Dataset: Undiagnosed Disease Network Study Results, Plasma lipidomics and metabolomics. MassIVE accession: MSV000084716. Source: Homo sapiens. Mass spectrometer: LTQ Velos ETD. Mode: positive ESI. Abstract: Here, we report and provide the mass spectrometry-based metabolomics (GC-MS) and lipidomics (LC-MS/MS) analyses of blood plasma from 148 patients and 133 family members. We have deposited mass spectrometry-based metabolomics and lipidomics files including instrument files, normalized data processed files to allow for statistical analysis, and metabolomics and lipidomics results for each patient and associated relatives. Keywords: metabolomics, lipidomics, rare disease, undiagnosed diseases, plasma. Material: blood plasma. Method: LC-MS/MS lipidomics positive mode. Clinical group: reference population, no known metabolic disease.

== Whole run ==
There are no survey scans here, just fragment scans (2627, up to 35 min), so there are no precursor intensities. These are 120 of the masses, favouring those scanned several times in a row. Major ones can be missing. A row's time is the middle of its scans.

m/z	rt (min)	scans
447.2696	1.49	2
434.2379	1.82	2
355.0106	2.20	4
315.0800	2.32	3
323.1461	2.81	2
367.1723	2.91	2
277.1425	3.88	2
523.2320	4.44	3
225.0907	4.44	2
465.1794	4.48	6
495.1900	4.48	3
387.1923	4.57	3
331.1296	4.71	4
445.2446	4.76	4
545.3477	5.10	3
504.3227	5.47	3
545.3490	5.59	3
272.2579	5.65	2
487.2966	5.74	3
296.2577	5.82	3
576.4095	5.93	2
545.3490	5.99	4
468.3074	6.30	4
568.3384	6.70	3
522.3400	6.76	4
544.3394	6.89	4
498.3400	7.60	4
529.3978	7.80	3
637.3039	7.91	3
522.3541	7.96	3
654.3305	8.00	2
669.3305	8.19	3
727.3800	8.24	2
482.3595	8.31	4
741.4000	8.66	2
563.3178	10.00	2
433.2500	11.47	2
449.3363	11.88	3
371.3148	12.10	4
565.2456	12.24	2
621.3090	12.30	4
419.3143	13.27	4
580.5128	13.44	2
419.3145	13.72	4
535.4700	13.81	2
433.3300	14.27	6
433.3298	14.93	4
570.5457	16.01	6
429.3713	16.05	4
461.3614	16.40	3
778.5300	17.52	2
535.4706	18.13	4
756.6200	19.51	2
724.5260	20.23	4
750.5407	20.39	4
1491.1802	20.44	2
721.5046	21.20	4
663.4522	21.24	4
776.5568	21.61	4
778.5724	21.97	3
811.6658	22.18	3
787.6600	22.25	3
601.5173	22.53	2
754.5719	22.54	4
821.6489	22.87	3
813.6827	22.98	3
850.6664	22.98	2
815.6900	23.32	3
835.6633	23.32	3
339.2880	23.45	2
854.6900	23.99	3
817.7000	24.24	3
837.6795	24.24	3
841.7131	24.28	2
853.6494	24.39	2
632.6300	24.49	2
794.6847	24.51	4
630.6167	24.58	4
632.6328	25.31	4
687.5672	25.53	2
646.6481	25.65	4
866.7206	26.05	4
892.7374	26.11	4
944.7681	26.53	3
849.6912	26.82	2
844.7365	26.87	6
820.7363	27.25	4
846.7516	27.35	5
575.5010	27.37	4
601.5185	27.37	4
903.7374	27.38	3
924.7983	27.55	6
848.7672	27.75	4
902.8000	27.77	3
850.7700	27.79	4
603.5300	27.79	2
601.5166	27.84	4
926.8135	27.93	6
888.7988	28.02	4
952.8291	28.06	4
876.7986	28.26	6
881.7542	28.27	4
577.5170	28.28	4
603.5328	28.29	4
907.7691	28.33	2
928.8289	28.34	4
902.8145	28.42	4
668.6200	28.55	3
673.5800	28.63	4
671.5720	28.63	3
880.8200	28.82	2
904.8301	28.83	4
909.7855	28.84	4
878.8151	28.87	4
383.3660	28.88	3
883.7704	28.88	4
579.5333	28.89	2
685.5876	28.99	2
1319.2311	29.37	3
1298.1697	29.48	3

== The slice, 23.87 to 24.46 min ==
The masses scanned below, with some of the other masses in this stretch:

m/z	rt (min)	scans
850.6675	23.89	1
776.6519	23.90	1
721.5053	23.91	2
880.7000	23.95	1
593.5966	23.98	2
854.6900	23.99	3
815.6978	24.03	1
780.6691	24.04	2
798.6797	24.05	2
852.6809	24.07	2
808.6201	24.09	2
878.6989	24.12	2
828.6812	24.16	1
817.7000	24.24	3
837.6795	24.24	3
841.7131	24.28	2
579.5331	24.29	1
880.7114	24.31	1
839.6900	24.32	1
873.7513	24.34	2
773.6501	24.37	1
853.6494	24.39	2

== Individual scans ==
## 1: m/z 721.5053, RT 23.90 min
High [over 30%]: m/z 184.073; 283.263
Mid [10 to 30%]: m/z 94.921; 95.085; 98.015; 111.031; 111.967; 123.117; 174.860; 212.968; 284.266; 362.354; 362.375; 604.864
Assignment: By mass alone: 123.117 C9H15+, 95.085 C7H11+.

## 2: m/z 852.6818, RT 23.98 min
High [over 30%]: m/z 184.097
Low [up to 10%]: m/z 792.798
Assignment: Likely the lipid PC O-42:4 (C50H94NO7P, [M+H]+). This scan alone may not settle the call.
Peaks: m/z 184.097 C9H14NO3+

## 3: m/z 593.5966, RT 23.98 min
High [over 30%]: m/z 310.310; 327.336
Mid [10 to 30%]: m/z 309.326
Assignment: Likely CCCCCCCCCCCCCCCCCC(=O)NCCNC(=O)CCCCCCCCCCCCCCCCC or a close isomer (C38H76N2O2, [M+H]+). Likely class: Fatty Acyls.
Peaks: m/z 327.336 C20H43N2O+ | m/z 310.310 C20H40NO+ | m/z 309.326 C20H41N2+

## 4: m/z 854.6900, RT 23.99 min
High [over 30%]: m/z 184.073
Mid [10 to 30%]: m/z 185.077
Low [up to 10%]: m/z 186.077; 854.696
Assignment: Likely the lipid PC O-42:4 (C50H94NO7P, [M+H]+). The selected precursor is its M+2 isotope peak.

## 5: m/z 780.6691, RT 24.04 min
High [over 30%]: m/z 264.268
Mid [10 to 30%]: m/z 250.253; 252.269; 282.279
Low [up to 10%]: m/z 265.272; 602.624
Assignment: C47H90NO7+; most likely C47H91NO8 as [M+H-H2O]+. No structure assigned. Likely class: Sphingolipids.
Peaks: m/z 602.624 C41H80NO+ | m/z 282.279 C18H36NO+ | m/z 264.268 C18H34N+ | m/z 252.269 C17H34N+ | m/z 250.253 C17H32N+

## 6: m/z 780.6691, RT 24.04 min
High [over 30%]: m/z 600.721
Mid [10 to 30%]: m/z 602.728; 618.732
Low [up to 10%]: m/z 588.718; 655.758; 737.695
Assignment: The ion is C47H90NO7+. This scan alone may not settle the call. Some main peaks are unassigned, so the spectrum may be mixed.

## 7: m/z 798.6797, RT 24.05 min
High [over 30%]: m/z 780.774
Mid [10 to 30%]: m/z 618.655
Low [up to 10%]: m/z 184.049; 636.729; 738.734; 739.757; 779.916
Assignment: The ion is C47H92NO8+. This scan alone may not settle the call.

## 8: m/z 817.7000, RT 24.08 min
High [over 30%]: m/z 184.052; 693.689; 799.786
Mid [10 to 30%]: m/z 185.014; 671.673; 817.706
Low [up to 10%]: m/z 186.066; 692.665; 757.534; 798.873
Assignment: Tentative composition C47H96N2O6P+. The selected precursor is its M+2 isotope peak.

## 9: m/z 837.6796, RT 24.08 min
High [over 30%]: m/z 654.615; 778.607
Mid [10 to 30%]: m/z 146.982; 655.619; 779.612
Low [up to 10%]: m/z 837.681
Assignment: C47H95N2NaO6P+; most likely C47H95N2O6P as [M+Na]+. No structure assigned. Likely class: Sphingolipids.
Peaks: m/z 837.681 C47H95N2NaO6P+ precursor | m/z 778.607 C44H86NNaO6P+ (C3H9N lost) | m/z 146.982 C2H5NaO4P+

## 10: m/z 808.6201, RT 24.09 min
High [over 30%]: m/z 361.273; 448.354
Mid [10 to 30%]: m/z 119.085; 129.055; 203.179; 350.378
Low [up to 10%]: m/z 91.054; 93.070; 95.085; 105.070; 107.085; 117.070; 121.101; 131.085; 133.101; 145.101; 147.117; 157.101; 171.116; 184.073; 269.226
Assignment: The ion is C47H87NO7P+. Likely class: Glycerophospholipids.
Peaks: m/z 448.354 C24H51NO4P+ | m/z 361.273 C23H37O3+ | m/z 350.378 C24H48N+ | m/z 269.226 C20H29+ | m/z 203.179 C15H23+ | m/z 184.073 C5H15NO4P+ | m/z 171.116 C13H15+ | m/z 157.101 C12H13+ | m/z 147.117 C11H15+ | m/z 145.101 C11H13+ | m/z 133.101 C10H13+ | m/z 131.085 C10H11+ | m/z 129.055 C6H9O3+ | m/z 121.101 C9H13+ | m/z 119.085 C9H11+ | m/z 117.070 C9H9+ | m/z 107.085 C8H11+ | m/z 105.070 C8H9+ | m/z 95.085 C7H11+ | m/z 93.070 C7H9+ | m/z 91.054 C7H7+

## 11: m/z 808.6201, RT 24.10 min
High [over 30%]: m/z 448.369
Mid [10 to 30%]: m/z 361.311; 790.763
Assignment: The ion is C47H87NO7P+. Likely class: Glycerophospholipids. This scan alone may not settle the call.
Peaks: m/z 361.311 C24H41O2+

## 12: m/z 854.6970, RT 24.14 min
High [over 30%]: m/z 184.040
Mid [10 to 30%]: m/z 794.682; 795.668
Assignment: Tentative composition C50H97NO7P+. This scan alone may not settle the call.
Peaks: m/z 184.040 C11H6NO2+

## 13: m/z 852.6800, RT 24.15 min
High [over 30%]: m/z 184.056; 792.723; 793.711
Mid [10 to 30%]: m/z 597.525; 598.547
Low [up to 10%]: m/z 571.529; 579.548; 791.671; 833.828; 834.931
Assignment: Tentative composition C50H95NO7P+. This scan alone may not settle the call.

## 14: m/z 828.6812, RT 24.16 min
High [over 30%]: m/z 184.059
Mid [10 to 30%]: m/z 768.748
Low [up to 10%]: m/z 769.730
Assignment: The ion is C48H95NO7P+. This scan alone may not settle the call.

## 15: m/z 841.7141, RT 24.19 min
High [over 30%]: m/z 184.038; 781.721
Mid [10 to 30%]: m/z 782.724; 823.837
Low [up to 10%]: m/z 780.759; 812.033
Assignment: Tentative composition C49H98N2O6P+. This scan alone may not settle the call.

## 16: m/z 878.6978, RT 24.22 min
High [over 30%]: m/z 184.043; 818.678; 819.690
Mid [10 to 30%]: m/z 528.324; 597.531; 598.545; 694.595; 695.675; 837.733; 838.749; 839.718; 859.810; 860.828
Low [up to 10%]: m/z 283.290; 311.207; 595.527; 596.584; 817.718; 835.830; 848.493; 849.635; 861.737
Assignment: Likely the lipid PC O-44:5 (C52H96NO7P, [M+H]+). This scan alone may not settle the call.
Peaks: m/z 818.678 C50H93NO5P+ (C2H4O2 lost)

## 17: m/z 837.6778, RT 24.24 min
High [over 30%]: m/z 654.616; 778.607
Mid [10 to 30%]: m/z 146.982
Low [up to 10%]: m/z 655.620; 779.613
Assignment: Likely the lipid SM 42:1;O2 (C47H95N2O6P, [M+Na]+).
Peaks: m/z 778.607 C44H86NNaO6P+ (C3H9N lost) | m/z 146.982 C2H5NaO4P+

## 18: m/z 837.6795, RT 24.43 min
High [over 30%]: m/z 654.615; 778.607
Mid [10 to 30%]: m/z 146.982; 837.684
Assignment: Likely the lipid SM 42:1;O2 (C47H95N2O6P, [M+Na]+).
Peaks: m/z 837.684 C47H95N2NaO6P+ precursor | m/z 778.607 C44H86NNaO6P+ (C3H9N lost) | m/z 146.982 C2H5NaO4P+

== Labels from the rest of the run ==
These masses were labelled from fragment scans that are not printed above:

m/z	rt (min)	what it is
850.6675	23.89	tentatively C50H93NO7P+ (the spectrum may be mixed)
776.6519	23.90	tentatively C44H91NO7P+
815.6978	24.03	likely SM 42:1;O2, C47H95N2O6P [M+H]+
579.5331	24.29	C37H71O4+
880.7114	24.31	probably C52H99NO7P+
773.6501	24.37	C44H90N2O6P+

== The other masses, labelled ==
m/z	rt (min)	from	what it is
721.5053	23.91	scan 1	unknown
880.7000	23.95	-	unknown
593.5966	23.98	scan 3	likely CCCCCCCCCCCCCCCCCC(=O)NCCNC(=O)CCCCCCCCCCCCCCCCC or an isomer, C38H76N2O2 [M+H]+, usually a lab contaminant
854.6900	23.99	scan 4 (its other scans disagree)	perhaps an isotope peak of C50H95NO7P+
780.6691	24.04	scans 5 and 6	probably C47H91NO8 [M+H-H2O]+
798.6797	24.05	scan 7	probably C47H92NO8+
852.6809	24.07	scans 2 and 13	likely PC O-42:4, C50H94NO7P [M+H]+
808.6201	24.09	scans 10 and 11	C47H87NO7P+
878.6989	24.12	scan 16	likely PC O-44:5, C52H96NO7P [M+H]+
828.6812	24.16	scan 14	probably C48H95NO7P+
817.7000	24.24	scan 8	perhaps an isotope peak of C47H96N2O6P+
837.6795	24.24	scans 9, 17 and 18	likely SM 42:1;O2, C47H95N2O6P [M+Na]+
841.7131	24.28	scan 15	tentatively C49H98N2O6P+
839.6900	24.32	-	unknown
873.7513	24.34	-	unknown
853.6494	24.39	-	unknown